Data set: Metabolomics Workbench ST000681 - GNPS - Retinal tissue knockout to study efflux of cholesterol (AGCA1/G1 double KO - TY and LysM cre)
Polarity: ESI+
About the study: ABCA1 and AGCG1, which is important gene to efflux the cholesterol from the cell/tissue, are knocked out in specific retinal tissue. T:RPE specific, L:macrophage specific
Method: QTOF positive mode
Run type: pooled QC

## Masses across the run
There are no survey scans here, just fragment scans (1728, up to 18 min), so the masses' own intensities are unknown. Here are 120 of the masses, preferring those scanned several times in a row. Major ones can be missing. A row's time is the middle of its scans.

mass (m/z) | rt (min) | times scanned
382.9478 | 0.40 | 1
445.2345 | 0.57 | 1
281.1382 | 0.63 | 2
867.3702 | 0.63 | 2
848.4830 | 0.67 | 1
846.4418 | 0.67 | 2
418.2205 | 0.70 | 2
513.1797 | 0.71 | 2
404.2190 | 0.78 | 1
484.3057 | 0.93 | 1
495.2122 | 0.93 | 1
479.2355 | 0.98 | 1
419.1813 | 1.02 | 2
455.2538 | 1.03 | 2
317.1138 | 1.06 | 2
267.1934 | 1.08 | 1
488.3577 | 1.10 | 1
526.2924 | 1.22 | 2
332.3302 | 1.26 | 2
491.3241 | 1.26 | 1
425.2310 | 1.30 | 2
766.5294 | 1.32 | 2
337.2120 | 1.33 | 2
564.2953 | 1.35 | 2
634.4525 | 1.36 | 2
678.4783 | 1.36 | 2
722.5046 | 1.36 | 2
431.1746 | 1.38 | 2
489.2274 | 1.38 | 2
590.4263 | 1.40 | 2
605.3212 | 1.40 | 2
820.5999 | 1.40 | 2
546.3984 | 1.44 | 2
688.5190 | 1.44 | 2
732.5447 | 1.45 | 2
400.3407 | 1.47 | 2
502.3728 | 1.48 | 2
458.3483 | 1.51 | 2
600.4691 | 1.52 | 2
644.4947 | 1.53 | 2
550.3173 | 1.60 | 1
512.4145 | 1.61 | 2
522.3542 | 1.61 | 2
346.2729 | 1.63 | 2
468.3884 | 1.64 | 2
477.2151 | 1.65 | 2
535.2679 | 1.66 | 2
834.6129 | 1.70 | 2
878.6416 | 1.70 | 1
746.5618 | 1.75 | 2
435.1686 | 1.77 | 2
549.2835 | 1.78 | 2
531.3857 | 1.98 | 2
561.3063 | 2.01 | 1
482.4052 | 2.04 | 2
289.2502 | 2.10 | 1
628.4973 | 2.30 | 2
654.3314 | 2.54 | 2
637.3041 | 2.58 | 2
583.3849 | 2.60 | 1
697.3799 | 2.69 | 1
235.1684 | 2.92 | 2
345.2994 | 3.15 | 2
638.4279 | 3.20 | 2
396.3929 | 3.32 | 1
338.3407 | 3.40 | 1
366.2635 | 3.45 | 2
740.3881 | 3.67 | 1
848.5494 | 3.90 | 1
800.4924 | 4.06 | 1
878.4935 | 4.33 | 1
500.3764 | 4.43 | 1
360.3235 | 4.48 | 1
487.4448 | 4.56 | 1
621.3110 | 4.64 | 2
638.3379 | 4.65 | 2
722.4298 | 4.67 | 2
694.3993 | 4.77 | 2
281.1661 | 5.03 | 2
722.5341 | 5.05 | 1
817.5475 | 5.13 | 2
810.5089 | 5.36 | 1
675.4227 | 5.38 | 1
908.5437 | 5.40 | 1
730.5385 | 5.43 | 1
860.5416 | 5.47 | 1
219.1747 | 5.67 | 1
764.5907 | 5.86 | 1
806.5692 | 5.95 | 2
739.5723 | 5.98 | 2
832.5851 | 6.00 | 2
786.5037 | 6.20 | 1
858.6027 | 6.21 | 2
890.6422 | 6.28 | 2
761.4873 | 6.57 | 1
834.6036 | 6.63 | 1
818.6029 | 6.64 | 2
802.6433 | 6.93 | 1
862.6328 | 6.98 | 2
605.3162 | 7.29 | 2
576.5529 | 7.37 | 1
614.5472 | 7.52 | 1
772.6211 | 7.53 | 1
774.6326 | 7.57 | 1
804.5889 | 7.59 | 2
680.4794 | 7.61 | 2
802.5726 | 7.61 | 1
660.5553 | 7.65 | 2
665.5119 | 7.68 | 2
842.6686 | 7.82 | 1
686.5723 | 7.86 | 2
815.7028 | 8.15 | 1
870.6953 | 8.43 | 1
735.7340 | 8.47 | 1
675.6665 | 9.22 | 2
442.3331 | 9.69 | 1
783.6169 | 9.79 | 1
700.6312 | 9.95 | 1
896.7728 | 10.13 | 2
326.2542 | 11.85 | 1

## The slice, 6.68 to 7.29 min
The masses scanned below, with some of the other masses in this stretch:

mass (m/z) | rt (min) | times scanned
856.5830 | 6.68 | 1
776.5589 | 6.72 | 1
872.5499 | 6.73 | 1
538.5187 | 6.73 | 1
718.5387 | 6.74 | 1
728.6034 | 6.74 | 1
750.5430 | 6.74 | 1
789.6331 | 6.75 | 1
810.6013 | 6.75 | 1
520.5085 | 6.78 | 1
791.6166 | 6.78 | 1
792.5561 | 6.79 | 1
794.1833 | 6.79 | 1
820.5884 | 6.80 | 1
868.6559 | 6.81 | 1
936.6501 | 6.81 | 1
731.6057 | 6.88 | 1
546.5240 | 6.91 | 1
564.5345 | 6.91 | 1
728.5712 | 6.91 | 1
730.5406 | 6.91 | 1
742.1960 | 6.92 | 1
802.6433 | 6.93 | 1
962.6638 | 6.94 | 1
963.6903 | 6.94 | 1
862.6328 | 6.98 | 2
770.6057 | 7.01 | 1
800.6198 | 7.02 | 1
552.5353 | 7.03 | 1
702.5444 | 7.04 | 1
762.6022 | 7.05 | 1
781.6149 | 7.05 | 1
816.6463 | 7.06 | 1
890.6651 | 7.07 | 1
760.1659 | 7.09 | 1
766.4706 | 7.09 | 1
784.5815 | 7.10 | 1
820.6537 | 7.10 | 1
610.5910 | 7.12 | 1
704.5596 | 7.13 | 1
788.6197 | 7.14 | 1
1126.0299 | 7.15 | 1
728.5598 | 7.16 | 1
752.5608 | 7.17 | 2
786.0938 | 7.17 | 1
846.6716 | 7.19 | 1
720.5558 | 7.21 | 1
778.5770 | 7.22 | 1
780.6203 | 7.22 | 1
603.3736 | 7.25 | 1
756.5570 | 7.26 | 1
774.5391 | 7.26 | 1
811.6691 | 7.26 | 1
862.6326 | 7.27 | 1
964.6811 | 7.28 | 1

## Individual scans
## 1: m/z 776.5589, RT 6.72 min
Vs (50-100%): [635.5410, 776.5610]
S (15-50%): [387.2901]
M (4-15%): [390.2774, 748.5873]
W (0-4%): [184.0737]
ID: The ion is C45H79NO7P+. Estimated probability 0.99. Likely class: Glycerophospholipids.
Peaks: 776.5610 C45H79NO7P+ precursor; 635.5410 C43H71O3+; 387.2901 C25H39O3+; 184.0737 C5H15NO4P+

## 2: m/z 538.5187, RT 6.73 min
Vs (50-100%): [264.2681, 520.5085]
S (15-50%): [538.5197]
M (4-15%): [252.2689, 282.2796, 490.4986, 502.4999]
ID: [M+H]+ of Cer 18:1;O2/16:0, C34H67NO3 (rule-based lipid annotation).
Peaks: 538.5197 C34H68NO3+ precursor; 520.5085 C34H66NO2+ (loss of H2O); 502.4999 C34H64NO+ (loss of 2 H2O); 490.4986 C33H64NO+ (loss of CH4O2); 282.2796 C18H36NO+; 264.2681 C18H34N+; 252.2689 C17H34N+

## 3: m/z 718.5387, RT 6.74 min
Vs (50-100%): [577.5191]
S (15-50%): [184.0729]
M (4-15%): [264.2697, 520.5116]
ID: The ion is C39H77NO8P+. Estimated probability 1.00. Likely class: Glycerophospholipids.
Peaks: 577.5191 C37H69O4+; 264.2697 C18H34N+; 184.0729 C5H15NO4P+

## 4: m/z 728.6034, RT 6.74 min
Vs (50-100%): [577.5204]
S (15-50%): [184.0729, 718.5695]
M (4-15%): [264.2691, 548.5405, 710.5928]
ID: Likely the lipid HexCer 36:1;O2 (C42H81NO8, [M+H]+). This scan alone may not settle the call. Estimated probability 0.85.
Peaks: 710.5928 C42H80NO7+ (loss of H2O); 577.5204 C37H69O4+; 548.5405 C36H70NO2+; 264.2691 C18H34N+

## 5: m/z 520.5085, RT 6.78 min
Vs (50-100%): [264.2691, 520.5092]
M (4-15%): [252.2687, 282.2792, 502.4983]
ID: Comes out with scan 2, and together they fit one molecule, C34H67NO3, as [M+H]+ there and [M+H-H2O]+ here. The ion is then C34H66NO2+.
Peaks: 520.5092 C34H66NO2+ precursor; 502.4983 C34H64NO+ (loss of H2O); 282.2792 C18H36NO+; 264.2691 C18H34N+; 252.2687 C17H34N+

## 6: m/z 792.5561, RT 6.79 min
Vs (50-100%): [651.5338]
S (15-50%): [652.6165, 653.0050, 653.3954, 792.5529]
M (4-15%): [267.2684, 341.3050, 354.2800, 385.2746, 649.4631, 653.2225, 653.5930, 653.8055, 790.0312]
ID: Fragments are those of a phosphatidylethanolamine. Mass fits PE 40:6, C45H78NO8P, as [M+H]+.
Peaks: 792.5529 C45H79NO8P+ precursor; 651.5338 C43H71O4+; 385.2746 C25H37O3+; 354.2800 C24H36NO+; 341.3050 C21H41O3+; 267.2684 C18H35O+

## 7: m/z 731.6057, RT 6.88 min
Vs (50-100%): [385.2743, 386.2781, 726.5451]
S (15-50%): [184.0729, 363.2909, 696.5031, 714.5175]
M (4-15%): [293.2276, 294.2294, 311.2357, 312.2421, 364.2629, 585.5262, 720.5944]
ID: Tentative composition C41H84N2O6P+.

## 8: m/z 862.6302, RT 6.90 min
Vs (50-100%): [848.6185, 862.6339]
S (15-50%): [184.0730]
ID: C50H89NO8P+; most likely C50H88NO8P as [M+H]+. No structure assigned. Estimated probability 0.72. Likely class: Glycerophospholipids.
Peaks: 862.6339 C50H89NO8P+ precursor; 848.6185 C49H87NO8P+ (loss of CH2); 184.0730 C5H15NO4P+

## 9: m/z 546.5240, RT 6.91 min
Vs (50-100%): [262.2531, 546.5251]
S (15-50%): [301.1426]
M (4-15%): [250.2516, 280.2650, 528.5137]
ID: The ion is C36H68NO2+. Estimated probability 1.00. Likely class: Fatty Acyls.
Peaks: 546.5251 C36H68NO2+ precursor; 528.5137 C36H66NO+ (loss of H2O); 262.2531 C18H32N+; 250.2516 C17H32N+

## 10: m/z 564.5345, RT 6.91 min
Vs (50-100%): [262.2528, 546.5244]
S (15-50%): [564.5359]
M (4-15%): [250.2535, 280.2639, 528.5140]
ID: Tentatively the lipid Cer 36:2;O2 (C36H69NO3, [M+H]+). Estimated probability 0.58.
Peaks: 564.5359 C36H70NO3+ precursor; 546.5244 C36H68NO2+ (loss of H2O); 528.5140 C36H66NO+ (loss of 2 H2O); 280.2639 C18H34NO+; 262.2528 C18H32N+; 250.2535 C17H32N+

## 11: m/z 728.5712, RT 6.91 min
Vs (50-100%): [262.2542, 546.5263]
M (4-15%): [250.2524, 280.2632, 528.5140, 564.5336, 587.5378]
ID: Formula candidates: C41H78NO9+ 0.17.

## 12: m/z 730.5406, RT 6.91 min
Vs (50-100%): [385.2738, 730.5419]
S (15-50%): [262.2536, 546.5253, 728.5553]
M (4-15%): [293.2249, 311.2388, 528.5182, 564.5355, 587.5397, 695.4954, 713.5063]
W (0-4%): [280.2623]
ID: The ion is C47H72NO5+. Estimated probability 0.92. Likely class: Glycerolipids. This scan alone may not settle the call.
Peaks: 730.5419 C47H72NO5+ precursor; 587.5397 C42H69N+•; 385.2738 C25H37O3+; 293.2249 C22H29+; 280.2623 C18H34NO+; 262.2536 C18H32N+

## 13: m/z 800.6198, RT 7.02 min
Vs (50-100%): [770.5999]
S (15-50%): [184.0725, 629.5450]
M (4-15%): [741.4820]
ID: C45H87NO8P+; most likely C45H86NO8P as [M+H]+. No structure assigned. Estimated probability 0.90. Likely class: Glycerophospholipids.
Peaks: 770.5999 C44H85NO7P+ (loss of CH2O); 184.0725 C5H15NO4P+

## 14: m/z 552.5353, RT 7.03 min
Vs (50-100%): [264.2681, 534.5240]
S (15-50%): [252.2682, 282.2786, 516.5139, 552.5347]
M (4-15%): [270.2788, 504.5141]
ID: Fragments are those of a ceramide. Mass fits Cer 18:1;O2/17:0, C35H69NO3, as [M+H]+.
Peaks: 552.5347 C35H70NO3+ precursor; 534.5240 C35H68NO2+ (loss of H2O); 516.5139 C35H66NO+ (loss of 2 H2O); 504.5141 C34H66NO+ (loss of CH4O2); 282.2786 C18H36NO+; 270.2788 C17H36NO+; 264.2681 C18H34N+; 252.2682 C17H34N+

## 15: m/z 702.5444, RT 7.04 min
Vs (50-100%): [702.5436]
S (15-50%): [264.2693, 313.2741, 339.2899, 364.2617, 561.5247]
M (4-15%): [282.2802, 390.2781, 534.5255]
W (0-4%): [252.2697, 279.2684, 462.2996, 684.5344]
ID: C39H77NO7P+; most likely C39H76NO7P as [M+H]+. No structure assigned. Estimated probability 0.97. Likely class: Glycerophospholipids.
Peaks: 702.5436 C39H77NO7P+ precursor; 684.5344 C39H75NO6P+ (loss of H2O); 561.5247 C37H69O3+; 534.5255 C35H68NO2+; 462.2996 C23H45NO6P+; 390.2781 C20H41NO4P+; 339.2899 C21H39O3+; 313.2741 C19H37O3+; 282.2802 C18H36NO+; 279.2684 C19H35O+; 264.2693 C18H34N+; 252.2697 C17H34N+

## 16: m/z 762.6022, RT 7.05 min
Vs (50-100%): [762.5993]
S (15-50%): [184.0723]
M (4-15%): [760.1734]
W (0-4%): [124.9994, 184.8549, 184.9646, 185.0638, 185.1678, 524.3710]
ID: PC 34:0, C42H84NO8P, [M+H]+; phosphatidylcholine by its class-specific fragments.
Peaks: 762.5993 C42H85NO8P+ precursor; 524.3710 C26H55NO7P+; 184.0723 C5H15NO4P+; 124.9994 C2H6O4P+

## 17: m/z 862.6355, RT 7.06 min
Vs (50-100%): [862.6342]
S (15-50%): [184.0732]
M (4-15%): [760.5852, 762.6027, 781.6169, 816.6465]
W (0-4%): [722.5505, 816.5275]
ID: [M+H]+ of PC 42:6, C50H88NO8P (rule-based lipid annotation).
Peaks: 862.6342 C50H89NO8P+ precursor; 722.5505 C42H77NO6P+; 184.0732 C5H15NO4P+

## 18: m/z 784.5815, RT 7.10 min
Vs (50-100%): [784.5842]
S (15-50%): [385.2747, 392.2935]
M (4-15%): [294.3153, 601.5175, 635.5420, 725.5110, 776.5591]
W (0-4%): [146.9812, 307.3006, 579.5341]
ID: Appears at about the same time as scan 16, and the two masses fit one molecule, C42H84NO8P, as [M+H]+ there and [M+Na]+ here. Tentatively the lipid PC 34:0 (C42H84NO8P, [M+Na]+). This scan alone may not settle the call. Estimated probability 0.60.
Peaks: 784.5842 C42H84NNaO8P+ precursor; 725.5110 C39H75NaO8P+ (loss of C3H9N); 385.2747 C25H37O3+; 307.3006 C21H39O+; 294.3153 C20H40N+; 146.9812 C2H5NaO4P+

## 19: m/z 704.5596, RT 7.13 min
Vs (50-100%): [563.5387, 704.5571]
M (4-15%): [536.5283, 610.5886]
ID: C39H79NO7P+; most likely C39H78NO7P as [M+H]+. No structure assigned. Estimated probability 0.91. Likely class: Glycerophospholipids. This scan alone may not settle the call.
Peaks: 704.5571 C39H79NO7P+ precursor; 563.5387 C37H71O3+

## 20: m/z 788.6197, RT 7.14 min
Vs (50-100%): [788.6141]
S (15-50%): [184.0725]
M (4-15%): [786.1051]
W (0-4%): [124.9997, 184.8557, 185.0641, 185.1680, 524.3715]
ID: PC 36:1, C44H86NO8P, [M+H]+; phosphatidylcholine by its class-specific fragments.
Peaks: 788.6141 C44H87NO8P+ precursor; 524.3715 C26H55NO7P+; 184.0725 C5H15NO4P+; 124.9997 C2H6O4P+

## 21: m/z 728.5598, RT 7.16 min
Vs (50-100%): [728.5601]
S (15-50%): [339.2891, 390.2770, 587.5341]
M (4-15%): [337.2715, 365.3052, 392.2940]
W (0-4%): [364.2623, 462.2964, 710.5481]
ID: The ion is C41H79NO7P+. Estimated probability 0.99. Likely class: Glycerophospholipids.
Peaks: 728.5601 C41H79NO7P+ precursor; 710.5481 C41H77NO6P+ (loss of H2O); 462.2964 C23H45NO6P+; 365.3052 C23H41O3+; 339.2891 C21H39O3+; 337.2715 C21H37O3+

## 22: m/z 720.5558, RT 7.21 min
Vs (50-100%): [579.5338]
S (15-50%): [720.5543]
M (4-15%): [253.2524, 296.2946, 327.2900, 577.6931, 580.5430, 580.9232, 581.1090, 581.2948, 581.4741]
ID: Level 3: PE 34:0 | C39H78NO8P | [M+H]+. Only the total of carbons and double bonds is known.
Peaks: 720.5543 C39H79NO8P+ precursor; 579.5338 C37H71O4+; 327.2900 C20H39O3+; 296.2946 C19H38NO+; 253.2524 C17H33O+

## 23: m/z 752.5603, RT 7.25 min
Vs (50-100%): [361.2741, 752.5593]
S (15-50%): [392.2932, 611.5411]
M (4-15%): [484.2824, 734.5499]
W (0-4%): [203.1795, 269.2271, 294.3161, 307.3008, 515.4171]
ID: The ion is C43H79NO7P+. Estimated probability 0.99. Likely class: Glycerophospholipids.
Peaks: 752.5593 C43H79NO7P+ precursor; 734.5499 C43H77NO6P+ (loss of H2O); 611.5411 C41H71O3+; 484.2824 C25H43NO6P+; 361.2741 C23H37O3+; 307.3008 C21H39O+; 294.3161 C20H40N+; 269.2271 C20H29+; 203.1795 C15H23+

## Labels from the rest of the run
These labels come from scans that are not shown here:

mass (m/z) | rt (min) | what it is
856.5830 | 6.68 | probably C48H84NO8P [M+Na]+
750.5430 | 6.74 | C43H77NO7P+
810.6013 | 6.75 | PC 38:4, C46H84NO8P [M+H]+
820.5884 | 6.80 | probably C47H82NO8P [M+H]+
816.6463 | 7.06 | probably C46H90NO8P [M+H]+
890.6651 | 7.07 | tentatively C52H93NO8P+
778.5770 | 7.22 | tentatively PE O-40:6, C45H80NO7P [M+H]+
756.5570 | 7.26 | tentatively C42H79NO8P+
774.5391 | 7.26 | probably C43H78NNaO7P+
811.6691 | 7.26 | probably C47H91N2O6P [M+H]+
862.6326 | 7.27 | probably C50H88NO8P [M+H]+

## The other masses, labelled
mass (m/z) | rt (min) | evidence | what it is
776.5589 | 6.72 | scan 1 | C45H79NO7P+
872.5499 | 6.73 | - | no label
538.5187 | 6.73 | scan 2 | Cer 18:1;O2/16:0, C34H67NO3 [M+H]+
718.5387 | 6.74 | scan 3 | C39H77NO8P+
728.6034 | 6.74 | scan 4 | likely HexCer 36:1;O2, C42H81NO8 [M+H]+
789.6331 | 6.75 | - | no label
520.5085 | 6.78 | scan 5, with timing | probably [M+H-H2O]+ of the molecule that gives 538.5187 (Cer 18:1;O2/16:0)
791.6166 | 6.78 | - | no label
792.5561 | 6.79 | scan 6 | PE 40:6, C45H78NO8P [M+H]+
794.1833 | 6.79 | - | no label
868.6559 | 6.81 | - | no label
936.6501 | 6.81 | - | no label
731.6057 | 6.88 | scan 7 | tentatively C41H84N2O6P+
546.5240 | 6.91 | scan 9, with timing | probably [M+H-H2O]+ of the molecule that gives 564.5345 (tentatively Cer 36:2;O2)
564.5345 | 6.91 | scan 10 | tentatively Cer 36:2;O2, C36H69NO3 [M+H]+
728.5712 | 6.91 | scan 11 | no label
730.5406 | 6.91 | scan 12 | probably C47H72NO5+
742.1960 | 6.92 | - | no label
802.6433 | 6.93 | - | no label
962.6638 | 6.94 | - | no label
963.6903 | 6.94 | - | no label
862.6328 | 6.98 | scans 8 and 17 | PC 42:6, C50H88NO8P [M+H]+
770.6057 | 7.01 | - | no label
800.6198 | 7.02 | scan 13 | probably C45H86NO8P [M+H]+
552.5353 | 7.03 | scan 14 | Cer 18:1;O2/17:0, C35H69NO3 [M+H]+
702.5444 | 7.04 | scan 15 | probably C39H76NO7P [M+H]+
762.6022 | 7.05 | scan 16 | PC 34:0, C42H84NO8P [M+H]+
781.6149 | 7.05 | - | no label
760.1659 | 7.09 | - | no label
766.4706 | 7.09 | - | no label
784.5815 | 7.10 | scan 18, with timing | probably [M+Na]+ of the molecule that gives 762.6022 (PC 34:0)
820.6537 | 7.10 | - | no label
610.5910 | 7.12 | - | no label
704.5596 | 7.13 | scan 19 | probably C39H78NO7P [M+H]+
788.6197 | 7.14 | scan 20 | PC 36:1, C44H86NO8P [M+H]+
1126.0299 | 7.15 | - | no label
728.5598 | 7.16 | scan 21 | C41H79NO7P+
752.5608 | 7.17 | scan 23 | C43H79NO7P+
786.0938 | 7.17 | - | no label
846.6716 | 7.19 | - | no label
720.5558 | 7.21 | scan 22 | PE 34:0, C39H78NO8P [M+H]+
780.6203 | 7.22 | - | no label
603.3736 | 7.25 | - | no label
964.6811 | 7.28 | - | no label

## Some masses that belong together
- At 6.73 min, 2 masses probably come from one molecule, Cer 18:1;O2/16:0 (C34H67NO3): 538.5187 [M+H]+ and 520.5085 [M+H-H2O]+.
- At 6.91 min, 2 masses probably come from one molecule, tentatively Cer 36:2;O2 (C36H69NO3): 564.5345 [M+H]+ and 546.5240 [M+H-H2O]+.
- At 7.05 min, 2 masses probably come from one molecule, PC 34:0 (C42H84NO8P): 762.6022 [M+H]+ and 784.5815 [M+Na]+.